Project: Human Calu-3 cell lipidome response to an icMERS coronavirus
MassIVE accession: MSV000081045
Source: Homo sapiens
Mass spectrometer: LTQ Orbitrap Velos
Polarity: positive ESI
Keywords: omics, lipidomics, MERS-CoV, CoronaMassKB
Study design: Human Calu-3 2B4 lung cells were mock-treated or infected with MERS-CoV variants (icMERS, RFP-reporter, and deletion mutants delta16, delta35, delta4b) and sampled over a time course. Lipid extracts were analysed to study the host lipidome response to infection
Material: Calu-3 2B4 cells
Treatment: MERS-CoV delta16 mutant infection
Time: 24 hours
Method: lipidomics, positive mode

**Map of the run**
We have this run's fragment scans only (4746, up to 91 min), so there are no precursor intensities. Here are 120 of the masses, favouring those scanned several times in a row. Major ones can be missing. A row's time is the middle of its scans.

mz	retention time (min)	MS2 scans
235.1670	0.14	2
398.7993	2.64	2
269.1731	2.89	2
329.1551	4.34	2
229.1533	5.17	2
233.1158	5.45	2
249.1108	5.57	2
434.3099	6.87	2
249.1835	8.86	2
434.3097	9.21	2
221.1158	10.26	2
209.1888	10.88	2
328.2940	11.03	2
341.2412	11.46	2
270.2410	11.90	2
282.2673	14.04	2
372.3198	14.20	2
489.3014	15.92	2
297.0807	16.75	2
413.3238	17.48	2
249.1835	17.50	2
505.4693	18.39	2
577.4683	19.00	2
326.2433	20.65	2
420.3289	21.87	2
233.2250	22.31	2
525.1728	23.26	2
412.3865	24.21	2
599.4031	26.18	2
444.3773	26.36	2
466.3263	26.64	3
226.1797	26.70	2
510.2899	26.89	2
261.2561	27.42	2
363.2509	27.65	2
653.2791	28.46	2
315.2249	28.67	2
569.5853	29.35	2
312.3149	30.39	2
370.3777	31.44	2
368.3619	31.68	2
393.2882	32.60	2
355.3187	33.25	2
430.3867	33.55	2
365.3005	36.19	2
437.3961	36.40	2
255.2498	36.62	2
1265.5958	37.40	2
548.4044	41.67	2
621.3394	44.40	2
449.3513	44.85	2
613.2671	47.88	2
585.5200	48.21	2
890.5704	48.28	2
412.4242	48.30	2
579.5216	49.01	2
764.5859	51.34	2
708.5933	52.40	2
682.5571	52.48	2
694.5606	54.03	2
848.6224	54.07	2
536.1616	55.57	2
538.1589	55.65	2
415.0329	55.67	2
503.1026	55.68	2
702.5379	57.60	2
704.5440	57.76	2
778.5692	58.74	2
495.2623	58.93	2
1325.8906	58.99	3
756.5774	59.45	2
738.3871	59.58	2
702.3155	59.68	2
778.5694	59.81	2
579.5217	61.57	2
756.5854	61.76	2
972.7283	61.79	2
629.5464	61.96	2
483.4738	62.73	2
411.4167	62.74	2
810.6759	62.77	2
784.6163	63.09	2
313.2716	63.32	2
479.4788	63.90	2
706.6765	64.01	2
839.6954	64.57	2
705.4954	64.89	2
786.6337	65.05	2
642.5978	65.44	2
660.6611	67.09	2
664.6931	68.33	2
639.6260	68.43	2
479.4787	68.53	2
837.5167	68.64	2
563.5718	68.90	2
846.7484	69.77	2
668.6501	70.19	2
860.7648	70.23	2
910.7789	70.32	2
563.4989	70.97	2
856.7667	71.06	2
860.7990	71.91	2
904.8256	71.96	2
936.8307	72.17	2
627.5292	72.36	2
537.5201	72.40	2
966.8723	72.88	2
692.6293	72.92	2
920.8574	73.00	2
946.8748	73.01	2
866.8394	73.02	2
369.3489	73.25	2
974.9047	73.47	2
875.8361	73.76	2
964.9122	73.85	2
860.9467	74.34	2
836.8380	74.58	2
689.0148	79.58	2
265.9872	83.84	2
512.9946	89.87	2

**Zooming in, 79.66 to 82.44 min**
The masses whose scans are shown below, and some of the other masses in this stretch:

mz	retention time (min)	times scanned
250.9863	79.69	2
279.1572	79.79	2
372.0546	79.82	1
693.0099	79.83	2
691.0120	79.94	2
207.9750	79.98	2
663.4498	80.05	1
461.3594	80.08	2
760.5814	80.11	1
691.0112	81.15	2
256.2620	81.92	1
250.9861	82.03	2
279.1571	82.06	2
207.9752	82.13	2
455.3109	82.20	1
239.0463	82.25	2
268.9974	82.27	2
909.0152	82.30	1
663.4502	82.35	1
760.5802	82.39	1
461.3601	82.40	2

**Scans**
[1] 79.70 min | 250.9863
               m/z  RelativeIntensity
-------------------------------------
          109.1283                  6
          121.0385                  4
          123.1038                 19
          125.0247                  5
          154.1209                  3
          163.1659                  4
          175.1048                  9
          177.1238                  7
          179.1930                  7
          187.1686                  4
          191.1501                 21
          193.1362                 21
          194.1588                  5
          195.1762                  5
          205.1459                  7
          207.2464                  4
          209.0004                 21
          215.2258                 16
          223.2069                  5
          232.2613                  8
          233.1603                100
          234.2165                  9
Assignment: Likely inorganic or metal-containing ion. A better scan would help confirm this. (p = 0.78)

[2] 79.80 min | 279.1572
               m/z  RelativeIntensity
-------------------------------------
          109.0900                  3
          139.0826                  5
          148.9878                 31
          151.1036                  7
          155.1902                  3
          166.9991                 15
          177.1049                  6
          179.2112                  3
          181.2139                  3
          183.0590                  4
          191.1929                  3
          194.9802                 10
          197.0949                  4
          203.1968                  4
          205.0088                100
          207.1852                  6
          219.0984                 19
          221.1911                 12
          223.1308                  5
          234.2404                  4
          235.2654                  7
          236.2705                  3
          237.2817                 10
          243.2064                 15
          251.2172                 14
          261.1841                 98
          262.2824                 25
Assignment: Ion formula probably C16H23O4+. Much of the strong signal is not assigned to this ion.

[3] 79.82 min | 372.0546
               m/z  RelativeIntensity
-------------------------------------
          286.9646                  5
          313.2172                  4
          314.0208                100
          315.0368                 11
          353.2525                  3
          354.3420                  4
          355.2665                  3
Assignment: Likely inorganic or metal-containing ion. A better scan would help confirm this. (p = 0.75)

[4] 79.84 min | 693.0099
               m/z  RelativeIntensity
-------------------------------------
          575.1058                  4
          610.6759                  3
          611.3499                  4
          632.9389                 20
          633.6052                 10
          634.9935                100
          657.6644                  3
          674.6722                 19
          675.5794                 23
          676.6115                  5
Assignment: Likely inorganic or metal-containing ion. A better scan would help confirm this. (p = 0.78)

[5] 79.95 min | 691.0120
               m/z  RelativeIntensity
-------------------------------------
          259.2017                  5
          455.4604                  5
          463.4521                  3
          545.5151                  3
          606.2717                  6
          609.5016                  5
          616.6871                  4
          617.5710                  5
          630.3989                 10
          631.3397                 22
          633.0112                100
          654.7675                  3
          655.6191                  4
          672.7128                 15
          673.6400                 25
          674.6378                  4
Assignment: Likely inorganic or metal-containing ion. A better scan would help confirm this. (p = 0.78)

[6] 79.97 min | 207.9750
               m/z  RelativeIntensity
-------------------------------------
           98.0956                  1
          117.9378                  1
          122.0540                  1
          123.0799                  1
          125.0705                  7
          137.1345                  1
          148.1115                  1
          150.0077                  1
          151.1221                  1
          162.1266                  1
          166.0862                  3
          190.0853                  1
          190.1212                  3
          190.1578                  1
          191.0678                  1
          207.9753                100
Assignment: Unassigned.

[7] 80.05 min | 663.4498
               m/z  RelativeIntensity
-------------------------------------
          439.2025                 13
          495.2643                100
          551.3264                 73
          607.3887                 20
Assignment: Tentatively Tris(2,4-di-tert-butylphenyl)phosphate, CC(C)(C)c1ccc(OP(=O)(Oc2ccc(C(C)(C)C)cc2C(C)(C)C)Oc2ccc(C(C)(C)C)cc2C(C)(C)C)c(C(C)(C)C)c1 (C42H63O4P, [M+H]+). (p = 0.54).
Assigned peaks: 439.2025 C26H32O4P+ | 495.2643 C30H40O4P+ (C12H24 lost) | 551.3264 C34H48O4P+ (C8H16 lost) | 607.3887 C38H56O4P+ (C4H8 lost)
Ranked candidates for C42H63O4P [M+H]+: Tris(2,4-di-tert-butylphenyl)phosphate, CC(C)(C)c1ccc(OP(=O)(Oc2ccc(C(C)(C)C)cc2C(C)(C)C)Oc2ccc(C(C)(C)C)cc2C(C)(C)C)c(C(C)(C)C)c1 (0.54) | tris(3,5-ditert-butylphenyl) phosphate, CC(C)(C)c1cc(OP(=O)(Oc2cc(C(C)(C)C)cc(C(C)(C)C)c2)Oc2cc(C(C)(C)C)cc(C(C)(C)C)c2)cc(C(C)(C)C)c1 (0.04) | other (0.42)

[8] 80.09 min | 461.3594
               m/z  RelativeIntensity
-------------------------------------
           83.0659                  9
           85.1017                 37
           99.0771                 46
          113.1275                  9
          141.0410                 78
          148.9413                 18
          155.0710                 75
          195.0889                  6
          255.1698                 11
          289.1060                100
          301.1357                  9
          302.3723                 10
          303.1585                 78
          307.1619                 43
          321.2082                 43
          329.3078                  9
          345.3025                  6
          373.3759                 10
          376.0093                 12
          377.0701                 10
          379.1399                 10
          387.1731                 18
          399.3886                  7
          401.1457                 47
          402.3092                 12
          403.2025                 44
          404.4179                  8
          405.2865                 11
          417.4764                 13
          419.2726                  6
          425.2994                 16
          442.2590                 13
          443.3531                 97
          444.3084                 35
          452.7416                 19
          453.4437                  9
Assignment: Ion formula probably C29H49O4+. Much of the strong signal is not assigned to this ion.

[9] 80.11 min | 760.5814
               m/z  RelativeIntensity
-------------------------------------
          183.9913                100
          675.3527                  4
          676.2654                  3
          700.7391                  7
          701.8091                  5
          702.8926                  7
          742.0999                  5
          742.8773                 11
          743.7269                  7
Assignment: Ion formula probably C42H83NO8P+. (p = 0.66). Likely class: Glycerophospholipids.
Assigned peaks: 183.9913 C7H5O4P+•

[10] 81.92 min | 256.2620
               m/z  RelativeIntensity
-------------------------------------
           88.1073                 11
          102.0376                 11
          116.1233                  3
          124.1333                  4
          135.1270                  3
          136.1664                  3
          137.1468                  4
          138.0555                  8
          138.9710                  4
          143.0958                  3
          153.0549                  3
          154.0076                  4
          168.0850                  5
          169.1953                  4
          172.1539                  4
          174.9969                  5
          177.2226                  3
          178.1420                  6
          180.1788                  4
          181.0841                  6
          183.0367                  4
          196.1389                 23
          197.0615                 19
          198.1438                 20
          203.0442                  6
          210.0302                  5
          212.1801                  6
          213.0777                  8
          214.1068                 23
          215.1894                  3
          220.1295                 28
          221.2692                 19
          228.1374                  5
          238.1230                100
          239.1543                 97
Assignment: Ion formula probably C16H34NO+. A better scan would help confirm this. Much of the strong signal is not assigned to this ion.

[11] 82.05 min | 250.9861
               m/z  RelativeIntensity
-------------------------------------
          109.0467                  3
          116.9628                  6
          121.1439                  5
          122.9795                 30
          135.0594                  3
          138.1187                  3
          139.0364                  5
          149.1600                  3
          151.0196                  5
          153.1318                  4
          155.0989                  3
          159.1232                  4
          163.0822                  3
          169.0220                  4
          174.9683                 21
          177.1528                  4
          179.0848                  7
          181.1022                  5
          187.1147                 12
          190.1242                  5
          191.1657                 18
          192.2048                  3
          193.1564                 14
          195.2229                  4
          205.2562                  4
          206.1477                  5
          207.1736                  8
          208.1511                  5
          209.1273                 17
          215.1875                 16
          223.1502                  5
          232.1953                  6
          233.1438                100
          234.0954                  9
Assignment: Likely inorganic or metal-containing ion. A better scan would help confirm this. (p = 0.78)

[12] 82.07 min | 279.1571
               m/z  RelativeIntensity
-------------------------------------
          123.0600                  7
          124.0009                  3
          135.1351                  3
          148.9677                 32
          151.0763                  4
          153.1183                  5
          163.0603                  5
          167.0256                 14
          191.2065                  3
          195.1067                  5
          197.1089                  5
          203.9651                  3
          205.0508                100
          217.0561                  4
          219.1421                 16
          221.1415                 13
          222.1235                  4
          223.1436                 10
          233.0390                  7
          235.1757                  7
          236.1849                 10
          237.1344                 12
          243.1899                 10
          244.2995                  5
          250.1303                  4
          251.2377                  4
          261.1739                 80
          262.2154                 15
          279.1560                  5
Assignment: Ion formula C16H23O4+; adduct and structure open. A better scan would help confirm this. Much of the strong signal is not assigned to this ion.

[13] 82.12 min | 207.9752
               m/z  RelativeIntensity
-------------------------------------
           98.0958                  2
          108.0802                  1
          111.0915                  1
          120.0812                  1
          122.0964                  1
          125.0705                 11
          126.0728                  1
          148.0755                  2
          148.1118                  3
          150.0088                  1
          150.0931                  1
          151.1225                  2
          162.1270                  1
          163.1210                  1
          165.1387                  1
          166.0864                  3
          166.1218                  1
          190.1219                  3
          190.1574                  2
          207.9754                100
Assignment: Not annotated.

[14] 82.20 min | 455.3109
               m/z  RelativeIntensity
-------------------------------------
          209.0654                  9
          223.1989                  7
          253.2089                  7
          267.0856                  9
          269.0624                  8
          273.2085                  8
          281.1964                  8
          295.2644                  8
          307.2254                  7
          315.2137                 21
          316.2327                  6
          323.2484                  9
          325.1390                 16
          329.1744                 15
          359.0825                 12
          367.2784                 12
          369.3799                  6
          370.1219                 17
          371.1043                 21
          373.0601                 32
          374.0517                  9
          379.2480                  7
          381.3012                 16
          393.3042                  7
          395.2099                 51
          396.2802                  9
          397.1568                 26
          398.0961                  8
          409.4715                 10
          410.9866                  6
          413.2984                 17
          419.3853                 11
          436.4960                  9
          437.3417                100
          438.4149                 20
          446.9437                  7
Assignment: Ion formula probably C27H44NaO4+. Another ion of the same compound would help confirm this.

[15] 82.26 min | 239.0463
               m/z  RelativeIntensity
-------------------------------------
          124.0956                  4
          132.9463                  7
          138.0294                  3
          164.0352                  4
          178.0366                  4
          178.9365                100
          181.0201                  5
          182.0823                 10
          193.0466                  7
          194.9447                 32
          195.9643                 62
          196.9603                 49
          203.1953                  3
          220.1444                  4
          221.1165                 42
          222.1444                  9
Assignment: Likely inorganic or metal-containing ion. A better scan would help confirm this. (p = 0.78)

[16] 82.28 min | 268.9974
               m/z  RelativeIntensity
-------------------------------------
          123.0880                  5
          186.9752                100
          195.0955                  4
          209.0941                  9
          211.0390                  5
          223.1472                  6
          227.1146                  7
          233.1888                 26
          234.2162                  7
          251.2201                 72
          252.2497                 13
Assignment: Probably not a sample metabolite as such: salt cluster ion, C6H9O6Na4+. A better scan would help confirm this. (p = 0.94)

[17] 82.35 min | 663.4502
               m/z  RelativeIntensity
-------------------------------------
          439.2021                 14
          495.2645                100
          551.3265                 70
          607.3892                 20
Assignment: Tentatively Tris(2,4-di-tert-butylphenyl)phosphate, CC(C)(C)c1ccc(OP(=O)(Oc2ccc(C(C)(C)C)cc2C(C)(C)C)Oc2ccc(C(C)(C)C)cc2C(C)(C)C)c(C(C)(C)C)c1 (C42H63O4P, [M+H]+). (p = 0.54). Likely class: Organic phosphoric acids and derivatives.
Assigned peaks: 439.2021 C26H32O4P+ | 495.2645 C30H40O4P+ (C12H24 lost) | 551.3265 C34H48O4P+ (C8H16 lost) | 607.3892 C38H56O4P+ (C4H8 lost)
Ranked candidates for C42H63O4P [M+H]+: Tris(2,4-di-tert-butylphenyl)phosphate, CC(C)(C)c1ccc(OP(=O)(Oc2ccc(C(C)(C)C)cc2C(C)(C)C)Oc2ccc(C(C)(C)C)cc2C(C)(C)C)c(C(C)(C)C)c1 (0.54) | tris(3,5-ditert-butylphenyl) phosphate, CC(C)(C)c1cc(OP(=O)(Oc2cc(C(C)(C)C)cc(C(C)(C)C)c2)Oc2cc(C(C)(C)C)cc(C(C)(C)C)c2)cc(C(C)(C)C)c1 (0.04) | other (0.42)

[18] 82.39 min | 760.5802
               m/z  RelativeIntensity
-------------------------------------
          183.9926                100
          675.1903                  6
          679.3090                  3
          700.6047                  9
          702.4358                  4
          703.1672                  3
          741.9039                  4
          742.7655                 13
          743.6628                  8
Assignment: Ion formula probably C42H83NO8P+. A better scan would help confirm this.

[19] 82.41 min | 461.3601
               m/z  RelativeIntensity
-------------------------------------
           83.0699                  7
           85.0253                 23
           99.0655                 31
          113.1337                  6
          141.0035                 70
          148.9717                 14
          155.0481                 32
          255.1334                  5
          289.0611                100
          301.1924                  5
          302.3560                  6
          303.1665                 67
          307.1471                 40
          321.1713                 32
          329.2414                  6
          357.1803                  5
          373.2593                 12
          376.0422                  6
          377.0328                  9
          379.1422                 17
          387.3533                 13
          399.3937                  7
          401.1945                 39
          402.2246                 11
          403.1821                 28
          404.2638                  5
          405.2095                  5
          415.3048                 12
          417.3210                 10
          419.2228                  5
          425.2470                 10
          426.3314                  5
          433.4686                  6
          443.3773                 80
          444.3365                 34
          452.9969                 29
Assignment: Ion formula probably C29H49O4+. A better scan would help confirm this. Much of the strong signal is not assigned to this ion.

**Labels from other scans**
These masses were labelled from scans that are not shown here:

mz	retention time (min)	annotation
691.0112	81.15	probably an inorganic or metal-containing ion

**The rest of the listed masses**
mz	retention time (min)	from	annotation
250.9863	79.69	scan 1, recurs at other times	probably an inorganic or metal-containing ion (perhaps background, or a peak's tail)
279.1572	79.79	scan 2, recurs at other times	tentatively C16H23O4+ (the spectrum may be mixed) (perhaps background, or a peak's tail)
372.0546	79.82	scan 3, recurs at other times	probably an inorganic or metal-containing ion (perhaps background, or a peak's tail)
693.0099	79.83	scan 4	probably an inorganic or metal-containing ion
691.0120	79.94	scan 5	probably an inorganic or metal-containing ion
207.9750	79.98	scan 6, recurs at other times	no label (perhaps background, or a peak's tail)
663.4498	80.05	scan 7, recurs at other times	tentatively Tris(2,4-di-tert-butylphenyl)phosphate, C42H63O4P [M+H]+, usually a lab contaminant (perhaps background, or a peak's tail)
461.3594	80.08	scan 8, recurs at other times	tentatively C29H49O4+ (the spectrum may be mixed) (perhaps background, or a peak's tail)
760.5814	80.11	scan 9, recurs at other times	tentatively C42H83NO8P+ (perhaps background, or a peak's tail)
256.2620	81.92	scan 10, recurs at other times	tentatively C16H34NO+ (the spectrum may be mixed) (perhaps background, or a peak's tail)
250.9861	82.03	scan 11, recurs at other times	probably an inorganic or metal-containing ion (perhaps background, or a peak's tail)
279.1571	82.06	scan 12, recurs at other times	probably C16H23O4+ (the spectrum may be mixed) (perhaps background, or a peak's tail)
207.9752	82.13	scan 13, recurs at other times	no label (perhaps background, or a peak's tail)
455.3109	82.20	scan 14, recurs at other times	tentatively C27H44NaO4+ (perhaps background, or a peak's tail)
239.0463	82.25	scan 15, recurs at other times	probably an inorganic or metal-containing ion (perhaps background, or a peak's tail)
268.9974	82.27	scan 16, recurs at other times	probably a salt cluster ion (perhaps background, or a peak's tail)
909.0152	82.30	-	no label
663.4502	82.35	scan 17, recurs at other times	tentatively Tris(2,4-di-tert-butylphenyl)phosphate, C42H63O4P [M+H]+, usually a lab contaminant (perhaps background, or a peak's tail)
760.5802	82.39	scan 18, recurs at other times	tentatively C42H83NO8P+ (perhaps background, or a peak's tail)
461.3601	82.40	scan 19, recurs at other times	tentatively C29H49O4+ (the spectrum may be mixed) (perhaps background, or a peak's tail)